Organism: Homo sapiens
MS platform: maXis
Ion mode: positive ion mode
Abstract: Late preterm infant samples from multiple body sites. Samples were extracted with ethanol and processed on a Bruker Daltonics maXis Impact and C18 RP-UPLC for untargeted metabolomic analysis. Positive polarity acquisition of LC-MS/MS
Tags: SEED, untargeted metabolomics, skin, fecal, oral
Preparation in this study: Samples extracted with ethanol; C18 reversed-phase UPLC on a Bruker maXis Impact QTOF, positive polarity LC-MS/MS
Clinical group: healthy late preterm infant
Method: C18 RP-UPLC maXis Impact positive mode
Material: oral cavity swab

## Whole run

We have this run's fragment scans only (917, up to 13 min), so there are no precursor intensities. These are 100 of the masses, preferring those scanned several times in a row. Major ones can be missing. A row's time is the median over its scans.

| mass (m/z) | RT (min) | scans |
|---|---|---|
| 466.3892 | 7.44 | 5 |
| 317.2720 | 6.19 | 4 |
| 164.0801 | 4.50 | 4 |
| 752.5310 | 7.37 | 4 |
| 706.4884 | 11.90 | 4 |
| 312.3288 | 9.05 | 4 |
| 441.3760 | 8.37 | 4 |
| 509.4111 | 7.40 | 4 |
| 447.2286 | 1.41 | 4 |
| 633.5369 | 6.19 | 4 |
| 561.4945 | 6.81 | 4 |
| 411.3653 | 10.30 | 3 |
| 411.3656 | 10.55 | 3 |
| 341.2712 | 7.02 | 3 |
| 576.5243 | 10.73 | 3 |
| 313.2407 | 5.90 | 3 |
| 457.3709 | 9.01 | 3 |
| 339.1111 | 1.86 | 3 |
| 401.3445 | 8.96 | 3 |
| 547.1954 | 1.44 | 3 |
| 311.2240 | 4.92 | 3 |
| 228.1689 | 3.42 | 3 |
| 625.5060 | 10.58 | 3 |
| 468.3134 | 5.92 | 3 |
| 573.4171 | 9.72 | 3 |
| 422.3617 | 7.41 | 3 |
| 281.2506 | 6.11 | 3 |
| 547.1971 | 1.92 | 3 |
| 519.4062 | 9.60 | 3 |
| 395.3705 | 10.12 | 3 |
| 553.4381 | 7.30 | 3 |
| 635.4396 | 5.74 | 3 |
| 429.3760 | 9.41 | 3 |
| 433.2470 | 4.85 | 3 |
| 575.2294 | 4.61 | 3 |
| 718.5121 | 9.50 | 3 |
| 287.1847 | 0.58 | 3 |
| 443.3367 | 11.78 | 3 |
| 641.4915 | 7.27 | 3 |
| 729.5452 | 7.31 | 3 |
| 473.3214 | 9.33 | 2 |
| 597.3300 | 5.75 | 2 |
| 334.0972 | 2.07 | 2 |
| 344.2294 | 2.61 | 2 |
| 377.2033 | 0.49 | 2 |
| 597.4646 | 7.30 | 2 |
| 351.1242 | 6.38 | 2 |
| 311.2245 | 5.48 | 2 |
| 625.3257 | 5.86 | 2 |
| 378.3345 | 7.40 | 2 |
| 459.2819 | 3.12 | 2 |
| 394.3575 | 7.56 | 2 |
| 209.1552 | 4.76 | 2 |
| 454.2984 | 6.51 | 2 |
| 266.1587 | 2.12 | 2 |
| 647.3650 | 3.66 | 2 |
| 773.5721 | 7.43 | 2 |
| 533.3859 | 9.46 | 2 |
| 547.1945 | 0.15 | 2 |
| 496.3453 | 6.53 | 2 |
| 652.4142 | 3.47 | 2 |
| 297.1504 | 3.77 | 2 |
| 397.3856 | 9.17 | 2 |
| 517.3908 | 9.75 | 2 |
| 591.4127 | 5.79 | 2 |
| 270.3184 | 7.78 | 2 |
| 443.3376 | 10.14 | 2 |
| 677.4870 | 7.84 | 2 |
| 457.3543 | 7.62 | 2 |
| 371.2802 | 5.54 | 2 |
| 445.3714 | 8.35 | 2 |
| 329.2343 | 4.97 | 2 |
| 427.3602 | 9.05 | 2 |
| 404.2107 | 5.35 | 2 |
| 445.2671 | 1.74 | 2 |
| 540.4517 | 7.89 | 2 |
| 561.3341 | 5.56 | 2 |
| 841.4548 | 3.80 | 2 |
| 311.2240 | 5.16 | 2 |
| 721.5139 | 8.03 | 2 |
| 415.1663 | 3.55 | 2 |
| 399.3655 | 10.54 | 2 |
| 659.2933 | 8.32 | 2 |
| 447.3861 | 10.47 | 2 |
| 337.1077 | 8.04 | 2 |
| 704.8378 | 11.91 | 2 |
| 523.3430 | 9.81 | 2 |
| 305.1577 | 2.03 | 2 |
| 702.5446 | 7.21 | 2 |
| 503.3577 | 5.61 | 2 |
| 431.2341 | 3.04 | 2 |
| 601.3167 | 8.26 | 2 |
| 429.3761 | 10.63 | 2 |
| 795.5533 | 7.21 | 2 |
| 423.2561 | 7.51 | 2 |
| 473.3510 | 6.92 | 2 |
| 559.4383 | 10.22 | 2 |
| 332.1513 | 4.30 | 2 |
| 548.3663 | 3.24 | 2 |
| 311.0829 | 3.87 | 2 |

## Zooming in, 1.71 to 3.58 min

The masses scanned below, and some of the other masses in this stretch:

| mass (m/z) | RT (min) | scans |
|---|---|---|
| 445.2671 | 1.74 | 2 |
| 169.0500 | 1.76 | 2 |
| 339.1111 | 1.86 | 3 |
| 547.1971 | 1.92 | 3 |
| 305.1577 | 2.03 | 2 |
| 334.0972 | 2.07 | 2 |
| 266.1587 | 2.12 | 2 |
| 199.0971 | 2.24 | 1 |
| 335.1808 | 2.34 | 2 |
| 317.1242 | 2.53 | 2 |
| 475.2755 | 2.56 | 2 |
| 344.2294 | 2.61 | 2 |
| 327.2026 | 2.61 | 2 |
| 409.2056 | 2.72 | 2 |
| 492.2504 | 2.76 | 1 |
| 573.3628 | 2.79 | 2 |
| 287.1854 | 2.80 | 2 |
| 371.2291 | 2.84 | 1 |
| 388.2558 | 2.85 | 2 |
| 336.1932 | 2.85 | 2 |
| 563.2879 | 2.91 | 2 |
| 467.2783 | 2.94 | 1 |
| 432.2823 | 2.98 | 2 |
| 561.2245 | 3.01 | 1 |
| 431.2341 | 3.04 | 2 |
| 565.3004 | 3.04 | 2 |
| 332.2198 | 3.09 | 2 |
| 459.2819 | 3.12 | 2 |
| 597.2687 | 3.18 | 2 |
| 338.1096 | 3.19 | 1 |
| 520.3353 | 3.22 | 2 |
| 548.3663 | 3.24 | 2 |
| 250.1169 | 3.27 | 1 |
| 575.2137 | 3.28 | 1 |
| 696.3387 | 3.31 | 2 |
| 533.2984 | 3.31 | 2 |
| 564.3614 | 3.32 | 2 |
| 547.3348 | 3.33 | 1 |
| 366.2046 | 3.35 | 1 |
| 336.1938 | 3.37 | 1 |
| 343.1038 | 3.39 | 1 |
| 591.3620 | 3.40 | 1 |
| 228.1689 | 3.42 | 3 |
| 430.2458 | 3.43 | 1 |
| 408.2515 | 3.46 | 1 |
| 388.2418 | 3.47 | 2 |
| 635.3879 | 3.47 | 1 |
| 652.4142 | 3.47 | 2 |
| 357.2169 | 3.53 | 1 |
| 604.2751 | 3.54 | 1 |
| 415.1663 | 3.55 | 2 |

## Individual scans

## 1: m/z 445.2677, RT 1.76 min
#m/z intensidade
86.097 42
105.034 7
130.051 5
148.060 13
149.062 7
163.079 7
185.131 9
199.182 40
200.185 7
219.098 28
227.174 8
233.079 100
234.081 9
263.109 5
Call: C20H37N4O7+; most likely C20H36N4O7 as [M+H]+. No structure assigned. A better scan would help confirm this.
Annotated peaks: 233.079 C8H13N2O6+; 227.174 C12H23N2O2+; 219.098 C8H15N2O5+; 199.182 C11H23N2O+; 149.062 C9H9O2+; 130.051 C5H8NO3+; 105.034 C7H5O+; 86.097 C5H12N+

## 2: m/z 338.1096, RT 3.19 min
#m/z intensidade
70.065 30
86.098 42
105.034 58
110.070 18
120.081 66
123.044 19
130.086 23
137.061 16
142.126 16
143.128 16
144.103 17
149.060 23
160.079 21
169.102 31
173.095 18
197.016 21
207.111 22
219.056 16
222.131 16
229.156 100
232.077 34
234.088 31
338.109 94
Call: Small ions: 143.128 C6H15N4+, 86.098 C5H12N+, 70.065 C4H8N+. Possible markers: 86.098 (leucine or isoleucine immonium), 70.065 (proline immonium). Tentative formulas, best first: C16H21ClN3OS+, score 0.15. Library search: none.

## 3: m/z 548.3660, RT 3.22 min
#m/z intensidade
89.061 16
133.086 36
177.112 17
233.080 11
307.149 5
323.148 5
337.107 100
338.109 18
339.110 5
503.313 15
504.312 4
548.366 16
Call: Ion formula probably C24H54NO12+. A better scan would help confirm this. Much of the strong signal is not assigned to this ion.

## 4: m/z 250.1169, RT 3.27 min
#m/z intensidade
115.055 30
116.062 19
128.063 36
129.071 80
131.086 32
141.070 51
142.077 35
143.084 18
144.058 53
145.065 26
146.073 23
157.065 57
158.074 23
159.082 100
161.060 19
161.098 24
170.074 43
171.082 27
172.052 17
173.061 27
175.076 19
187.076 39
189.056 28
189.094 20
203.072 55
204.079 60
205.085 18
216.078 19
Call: Composition C14H17O4+; not identified further. What was isolated is the M+1 isotope of that ion.

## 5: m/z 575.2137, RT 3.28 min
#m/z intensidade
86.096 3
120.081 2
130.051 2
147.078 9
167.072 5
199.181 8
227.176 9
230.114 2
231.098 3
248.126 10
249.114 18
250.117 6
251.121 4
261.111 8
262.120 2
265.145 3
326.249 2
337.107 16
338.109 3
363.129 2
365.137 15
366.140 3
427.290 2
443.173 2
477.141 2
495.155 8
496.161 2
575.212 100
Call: Losses from the precursor: C5H8O4 to 443.173. Small ions: 86.096 C5H12N+. Possible markers: 86.096 (leucine or isoleucine immonium). No formula scored well. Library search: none.

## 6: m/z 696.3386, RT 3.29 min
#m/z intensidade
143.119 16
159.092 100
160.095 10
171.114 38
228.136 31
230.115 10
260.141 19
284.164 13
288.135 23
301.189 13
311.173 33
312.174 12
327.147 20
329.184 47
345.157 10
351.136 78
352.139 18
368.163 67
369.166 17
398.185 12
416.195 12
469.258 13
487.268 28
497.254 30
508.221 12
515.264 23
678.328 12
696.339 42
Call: Tentatively CC(NC(=O)C(N)C(C)C)C(=O)NCC(=O)NC(C(=O)NC(Cc1c[nH]c2ccccc12)C(=O)NC(Cc1ccc(O)cc1)C(=O)O)C(C)O or a related isomer (C34H45N7O9, [M+H]+). Likely class: Polypeptides.
Annotated peaks: 696.339 precursor; 678.328 C34H44N7O8+ loss of H2O; 301.189 C13H25N4O4+; 288.135 C15H18N3O3+; 260.141 C14H18N3O2+; 228.136 C10H18N3O3+; 171.114 C8H15N2O2+; 159.092 C10H11N2+; 143.119 C7H15N2O+
Ranked candidates for C34H45N7O9 [M+H]+: CC(NC(=O)C(N)C(C)C)C(=O)NCC(=O)NC(C(=O)NC(Cc1c[nH]c2ccccc12)C(=O)NC(Cc1ccc(O)cc1)C(=O)O)C(C)O: 0.41; something else: 0.59

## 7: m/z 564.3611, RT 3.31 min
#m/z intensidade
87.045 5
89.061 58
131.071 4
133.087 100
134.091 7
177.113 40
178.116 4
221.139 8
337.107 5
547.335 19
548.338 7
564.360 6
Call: Level 2: dodecaethylene glycol | C24H50O13 | [M+NH4]+ | OCCOCCOCCOCCOCCOCCOCCOCCOCCOCCOCCOCCO. Class: Organooxygen compounds.
Annotated peaks: 564.360 precursor; 547.335 C24H51O13+ loss of NH3; 221.139 C10H21O5+ (piece *CCOCCOCCOCCOCCO); 177.113 C8H17O4+ (piece *CCOCCOCCOCCO); 133.087 C6H13O3+ (piece *CCOCCOCCO); 131.071 C6H11O3+; 89.061 C4H9O2+ (piece *CCOCCO); 87.045 C4H7O2+

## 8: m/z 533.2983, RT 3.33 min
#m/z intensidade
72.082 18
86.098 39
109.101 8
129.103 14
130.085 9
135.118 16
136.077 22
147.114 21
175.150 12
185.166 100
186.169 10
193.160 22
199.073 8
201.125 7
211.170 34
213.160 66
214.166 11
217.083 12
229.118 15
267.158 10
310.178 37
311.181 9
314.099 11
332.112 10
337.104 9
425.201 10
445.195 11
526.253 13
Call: Ion formula probably C26H46NO8S+. What was isolated is the M+1 isotope of that ion.

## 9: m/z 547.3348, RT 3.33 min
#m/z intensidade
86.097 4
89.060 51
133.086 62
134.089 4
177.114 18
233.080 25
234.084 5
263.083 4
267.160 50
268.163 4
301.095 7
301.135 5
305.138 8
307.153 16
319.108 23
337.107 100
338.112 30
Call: Comes out with scan 7, and together they fit one molecule, C24H50O13, as [M+NH4]+ there and [M+H]+ here. The ion is then C24H51O13+.
Annotated peaks: 267.160 C15H23O4+; 233.080 C13H13O4+; 177.114 C8H17O4+; 133.086 C6H13O3+; 89.060 C4H9O2+

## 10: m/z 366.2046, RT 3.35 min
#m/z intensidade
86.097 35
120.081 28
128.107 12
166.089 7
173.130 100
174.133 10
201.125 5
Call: C18H28N3O5+; most likely C18H27N3O5 as [M+H]+. No structure assigned. A better scan would help confirm this.
Annotated peaks: 201.125 C9H17N2O3+ loss of C9H11NO2; 173.130 C8H17N2O2+ loss of C10H11NO3; 166.089 C9H12NO2+; 128.107 C7H14NO+; 120.081 C8H10N+; 86.097 C5H12N+
Ranked candidates for C18H27N3O5 [M+H]+: Ser-Leu-Phe, CC(C)CC(NC(=O)C(N)CO)C(=O)NC(Cc1ccccc1)C(=O)O: 0.17; Ser-Ile-Phe, CCC(C)C(NC(=O)C(N)CO)C(=O)NC(Cc1ccccc1)C(=O)O: 0.04; Leu-Ser-Phe, CC(C)CC(N)C(=O)NC(CO)C(=O)NC(Cc1ccccc1)C(=O)O: 0.03; something else: 0.76

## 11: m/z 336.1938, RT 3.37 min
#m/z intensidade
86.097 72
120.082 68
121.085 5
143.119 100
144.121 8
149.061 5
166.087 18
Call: C17H26N3O4+; most likely C17H25N3O4 as [M+H]+. No structure assigned.
Annotated peaks: 166.087 C9H12NO2+ loss of C8H14N2O2; 149.061 C9H9O2+ loss of C8H17N3O2; 143.119 C7H15N2O+ loss of C10H11NO3; 120.082 C8H10N+; 86.097 C5H12N+
Ranked candidates for C17H25N3O4 [M+H]+: Gly-Ile-Phe, CCC(C)C(NC(=O)CN)C(=O)NC(Cc1ccccc1)C(=O)O: 0.22; Gly-Leu-Phe, CC(C)CC(NC(=O)CN)C(=O)NC(Cc1ccccc1)C(=O)O: 0.19; something else: 0.59

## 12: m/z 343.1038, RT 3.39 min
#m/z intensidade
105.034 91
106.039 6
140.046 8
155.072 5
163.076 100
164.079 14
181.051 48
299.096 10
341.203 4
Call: Tentatively COc1cc(C(=O)OCC2OC(O)C(O)C(O)C2O)cc(OC)c1O or a related isomer (C15H20O10, [M+H-H2O]+). A better scan would help confirm this.
Annotated peaks: 181.051 C9H9O4+ loss of C6H10O5; 163.076 C10H11O2+ loss of C5H8O7; 155.072 C8H11O3+ loss of C7H8O6; 105.034 C7H5O+
Ranked candidates for C15H20O10 [M+H-H2O]+: COc1cc(C(=O)OCC2OC(O)C(O)C(O)C2O)cc(OC)c1O: 0.24; Benzoic acid + 1O, 2MeO, O-Hex, COc1cc(C(=O)OC2OC(CO)C(O)C(O)C2O)cc(OC)c1O: 0.07; COc1cc(C(=O)OC2C(O)OC(CO)C(O)C2O)cc(OC)c1O: 0.04; COc1cc(C(=O)OC2C(O)C(O)OC(CO)C2O)cc(OC)c1O (in silico): 0.03; something else: 0.62

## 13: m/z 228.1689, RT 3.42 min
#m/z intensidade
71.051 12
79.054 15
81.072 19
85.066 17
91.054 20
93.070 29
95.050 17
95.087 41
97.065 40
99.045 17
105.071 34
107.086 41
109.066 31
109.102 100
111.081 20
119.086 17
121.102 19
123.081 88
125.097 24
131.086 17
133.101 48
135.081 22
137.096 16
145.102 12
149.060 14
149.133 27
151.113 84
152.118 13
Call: C13H23O3+; most likely C13H22O3 as [M+H]+. No structure assigned. What was isolated is the M+1 isotope of that ion.

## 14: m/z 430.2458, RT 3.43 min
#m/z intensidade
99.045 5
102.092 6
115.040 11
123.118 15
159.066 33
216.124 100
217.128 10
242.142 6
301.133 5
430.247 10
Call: Likely COC(=O)CCC(=O)OCCN1C(C)(C)CC(OC(=O)CCC(=O)OC)CC1(C)C (C21H35NO8, [M+H]+). Likely class: Carboxylic acids and derivatives.
Annotated peaks: 430.247 precursor; 301.133 C14H21O7+ loss of C7H15NO; 242.142 C12H20NO4+ loss of C9H16O4; 216.124 C10H18NO4+; 159.066 C7H11O4+ (piece *CCOC(=O)CCC(=O)OC); 123.118 C9H15+; 115.040 C5H7O3+ (piece *C(=O)CCC(=O)OC); 102.092 C5H12NO+; 99.045 C5H7O2+
Ranked candidates for C21H35NO8 [M+H]+: COC(=O)CCC(=O)OCCN1C(C)(C)CC(OC(=O)CCC(=O)OC)CC1(C)C: 0.78; something else: 0.22

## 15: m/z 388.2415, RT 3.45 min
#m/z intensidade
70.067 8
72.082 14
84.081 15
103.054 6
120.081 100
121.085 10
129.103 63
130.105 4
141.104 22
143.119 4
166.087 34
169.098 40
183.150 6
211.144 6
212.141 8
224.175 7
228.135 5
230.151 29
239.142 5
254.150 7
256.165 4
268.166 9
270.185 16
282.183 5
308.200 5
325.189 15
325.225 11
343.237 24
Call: Small ions: 84.081 C5H10N+, 72.082 C4H10N+, 70.067 C4H8N+. No formula scored well. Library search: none.

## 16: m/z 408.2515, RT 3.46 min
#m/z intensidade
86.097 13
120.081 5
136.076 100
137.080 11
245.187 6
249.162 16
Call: Tentatively Tyr-Leu-Ile, CCC(C)C(NC(=O)C(CC(C)C)NC(=O)C(N)Cc1ccc(O)cc1)C(=O)O or a related isomer (C21H33N3O5, [M+H]+).
Annotated peaks: 249.162 C14H21N2O2+ loss of C7H13NO3; 245.187 C12H25N2O3+ loss of C9H9NO2; 136.076 C8H10NO+; 120.081 C8H10N+; 86.097 C5H12N+
Ranked candidates for C21H33N3O5 [M+H]+: Tyr-Leu-Leu, CC(C)CC(NC(=O)C(CC(C)C)NC(=O)C(N)Cc1ccc(O)cc1)C(=O)O: 0.04; Tyr-Leu-Ile, CCC(C)C(NC(=O)C(CC(C)C)NC(=O)C(N)Cc1ccc(O)cc1)C(=O)O: 0.04; Neurotensin 11-13, CCC(C)C(NC(=O)C(N)Cc1ccc(O)cc1)C(=O)NC(CC(C)C)C(=O)O: 0.03; Leu-Tyr-Ile, CCC(C)C(NC(=O)C(Cc1ccc(O)cc1)NC(=O)C(N)CC(C)C)C(=O)O: 0.03; something else: 0.86

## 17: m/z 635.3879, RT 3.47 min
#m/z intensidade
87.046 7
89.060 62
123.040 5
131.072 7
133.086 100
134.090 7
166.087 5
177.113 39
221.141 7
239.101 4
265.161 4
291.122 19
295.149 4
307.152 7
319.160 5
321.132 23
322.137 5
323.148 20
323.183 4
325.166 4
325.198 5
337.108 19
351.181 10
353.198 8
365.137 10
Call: Likely HO-PEG14-OH, OCCOCCOCCOCCOCCOCCOCCOCCOCCOCCOCCOCCOCCOCCO (C28H58O15, [M+H]+). Likely class: Organooxygen compounds.
Annotated peaks: 325.198 C25H25+; 325.166 C17H25O6+; 307.152 C24H19+; 295.149 C23H19+; 291.122 C16H19O5+; 265.161 C19H21O+; 221.141 C10H21O5+ (piece *CCOCCOCCOCCOCCO); 177.113 C8H17O4+ (piece *CCOCCOCCOCCO); 133.086 C6H13O3+ (piece *CCOCCOCCO); 131.072 C6H11O3+; 89.060 C4H9O2+ (piece *CCOCCO); 87.046 C4H7O2+
Ranked candidates for C28H58O15 [M+H]+: HO-PEG14-OH, OCCOCCOCCOCCOCCOCCOCCOCCOCCOCCOCCOCCOCCOCCO: 0.78; something else: 0.22

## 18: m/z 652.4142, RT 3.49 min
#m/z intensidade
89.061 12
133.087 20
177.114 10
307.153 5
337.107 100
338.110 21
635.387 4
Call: Comes out with scan 17, and the two masses fit one molecule, C28H58O15, as [M+H]+ there and [M+NH4]+ here. So this ion is probably C28H62NO15+.

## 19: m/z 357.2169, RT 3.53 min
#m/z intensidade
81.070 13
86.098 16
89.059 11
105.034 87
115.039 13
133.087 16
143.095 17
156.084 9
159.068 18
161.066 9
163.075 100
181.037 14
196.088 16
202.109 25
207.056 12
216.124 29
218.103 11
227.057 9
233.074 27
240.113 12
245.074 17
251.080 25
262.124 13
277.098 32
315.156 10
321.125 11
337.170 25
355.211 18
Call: Ion formula probably C16H29N4O5+. The call may need more than this one scan.
Annotated peaks: 240.113 C14H14N3O+; 218.103 C9H16NO5+ loss of C7H13N3; 216.124 C10H18NO4+ loss of C6H11N3O; 202.109 C9H16NO4+ loss of C7H13N3O; 196.088 C12H10N3+; 181.037 C6H5N4O3+; 163.075 C10H11O2+ loss of C6H18N4O3; 161.066 C4H9N4O3+ loss of C12H20O2; 159.068 C8H7N4+; 133.087 C6H13O3+; 115.039 C5H7O3+; 105.034 C7H5O+; 89.059 C4H9O2+; 86.098 C5H12N+; 81.070 C6H9+

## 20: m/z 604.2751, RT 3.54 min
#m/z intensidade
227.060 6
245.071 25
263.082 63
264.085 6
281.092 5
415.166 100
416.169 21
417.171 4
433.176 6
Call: C30H39N5NaO7+; most likely C30H39N5O7 as [M+Na]+. No structure assigned. Another ion of the same compound would help confirm this.

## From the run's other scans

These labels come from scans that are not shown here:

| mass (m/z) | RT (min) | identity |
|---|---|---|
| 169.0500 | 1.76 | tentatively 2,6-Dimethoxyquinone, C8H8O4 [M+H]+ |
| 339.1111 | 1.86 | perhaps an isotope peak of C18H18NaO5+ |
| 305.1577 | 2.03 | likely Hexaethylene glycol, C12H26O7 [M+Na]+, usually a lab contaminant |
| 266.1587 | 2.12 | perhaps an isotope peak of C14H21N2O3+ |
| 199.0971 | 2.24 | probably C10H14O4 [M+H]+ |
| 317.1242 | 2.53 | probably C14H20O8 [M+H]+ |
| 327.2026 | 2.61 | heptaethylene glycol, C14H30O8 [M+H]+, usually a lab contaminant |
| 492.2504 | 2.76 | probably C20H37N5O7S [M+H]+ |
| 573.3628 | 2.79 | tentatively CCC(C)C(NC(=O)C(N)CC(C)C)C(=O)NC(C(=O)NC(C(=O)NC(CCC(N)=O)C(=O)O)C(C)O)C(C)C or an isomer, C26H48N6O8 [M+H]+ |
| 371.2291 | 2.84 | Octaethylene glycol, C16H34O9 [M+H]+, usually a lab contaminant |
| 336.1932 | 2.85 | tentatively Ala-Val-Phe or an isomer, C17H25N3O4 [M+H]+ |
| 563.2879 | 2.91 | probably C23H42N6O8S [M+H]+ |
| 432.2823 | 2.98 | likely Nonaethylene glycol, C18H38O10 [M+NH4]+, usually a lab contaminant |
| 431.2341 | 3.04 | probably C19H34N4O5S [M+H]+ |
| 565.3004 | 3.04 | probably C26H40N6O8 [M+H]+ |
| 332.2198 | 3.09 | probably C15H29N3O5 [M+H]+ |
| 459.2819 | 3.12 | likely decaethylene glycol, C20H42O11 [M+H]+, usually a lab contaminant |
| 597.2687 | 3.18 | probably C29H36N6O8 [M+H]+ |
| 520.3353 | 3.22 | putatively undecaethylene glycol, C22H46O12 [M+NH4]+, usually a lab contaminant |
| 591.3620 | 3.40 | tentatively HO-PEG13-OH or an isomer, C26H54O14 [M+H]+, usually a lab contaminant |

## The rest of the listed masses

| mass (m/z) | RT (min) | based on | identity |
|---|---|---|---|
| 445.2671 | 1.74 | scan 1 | probably C20H36N4O7 [M+H]+ |
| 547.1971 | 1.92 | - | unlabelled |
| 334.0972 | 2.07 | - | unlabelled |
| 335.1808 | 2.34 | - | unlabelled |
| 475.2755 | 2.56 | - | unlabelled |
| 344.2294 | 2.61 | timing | probably [M+NH4]+ of the molecule that gives 327.2026 (heptaethylene glycol), usually a lab contaminant |
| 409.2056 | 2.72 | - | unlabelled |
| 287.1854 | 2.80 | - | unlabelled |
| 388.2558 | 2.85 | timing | probably [M+NH4]+ of the molecule that gives 371.2291 (Octaethylene glycol), usually a lab contaminant |
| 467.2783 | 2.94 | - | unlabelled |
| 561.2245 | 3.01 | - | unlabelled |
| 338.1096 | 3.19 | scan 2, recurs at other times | unlabelled (perhaps background, or a peak's tail) |
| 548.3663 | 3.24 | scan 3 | tentatively C24H54NO12+ (the spectrum may be mixed) |
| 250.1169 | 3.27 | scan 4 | perhaps an isotope peak of C14H17O4+ |
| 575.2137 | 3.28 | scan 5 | unlabelled |
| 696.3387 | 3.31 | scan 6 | tentatively CC(NC(=O)C(N)C(C)C)C(=O)NCC(=O)NC(C(=O)NC(Cc1c[nH]c2ccccc12)C(=O)NC(Cc1ccc(O)cc1)C(=O)O)C(C)O or an isomer, C34H45N7O9 [M+H]+ |
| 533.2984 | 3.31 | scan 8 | perhaps an isotope peak of C26H46NO8S+ |
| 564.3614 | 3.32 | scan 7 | putatively dodecaethylene glycol, C24H50O13 [M+NH4]+, usually a lab contaminant |
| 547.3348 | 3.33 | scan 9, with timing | probably [M+H]+ of the molecule that gives 564.3614 (putatively dodecaethylene glycol), usually a lab contaminant |
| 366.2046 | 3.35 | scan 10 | probably C18H27N3O5 [M+H]+ |
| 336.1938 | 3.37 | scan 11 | probably C17H25N3O4 [M+H]+ |
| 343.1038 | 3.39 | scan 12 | tentatively COc1cc(C(=O)OCC2OC(O)C(O)C(O)C2O)cc(OC)c1O or an isomer, C15H20O10 [M+H-H2O]+ |
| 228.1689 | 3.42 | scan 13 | perhaps an isotope peak of C13H23O3+ |
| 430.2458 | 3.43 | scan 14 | likely COC(=O)CCC(=O)OCCN1C(C)(C)CC(OC(=O)CCC(=O)OC)CC1(C)C, C21H35NO8 [M+H]+, usually a lab contaminant |
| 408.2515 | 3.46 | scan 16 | tentatively Tyr-Leu-Ile or an isomer, C21H33N3O5 [M+H]+ |
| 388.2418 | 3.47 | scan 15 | unlabelled |
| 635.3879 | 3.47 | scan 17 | likely HO-PEG14-OH, C28H58O15 [M+H]+, usually a lab contaminant |
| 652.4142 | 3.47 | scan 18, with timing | probably [M+NH4]+ of the molecule that gives 635.3879 (likely HO-PEG14-OH), usually a lab contaminant |
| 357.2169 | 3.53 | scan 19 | tentatively C16H29N4O5+ |
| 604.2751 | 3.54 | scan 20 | probably C30H39N5O7 [M+Na]+ |
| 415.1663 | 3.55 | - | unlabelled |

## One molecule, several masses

- At 2.61 min, 2 masses probably come from one molecule, heptaethylene glycol (C14H30O8), usually a lab contaminant: 327.2026 [M+H]+ and 344.2294 [M+NH4]+.
- At 2.84 min, 2 masses probably come from one molecule, Octaethylene glycol (C16H34O9), usually a lab contaminant: 371.2291 [M+H]+ and 388.2558 [M+NH4]+.
- At 3.32 min, 2 masses probably come from one molecule, putatively dodecaethylene glycol (C24H50O13), usually a lab contaminant: 564.3614 [M+NH4]+ and 547.3348 [M+H]+.
- At 3.47 min, 2 masses probably come from one molecule, likely HO-PEG14-OH (C28H58O15), usually a lab contaminant: 635.3879 [M+H]+ and 652.4142 [M+NH4]+.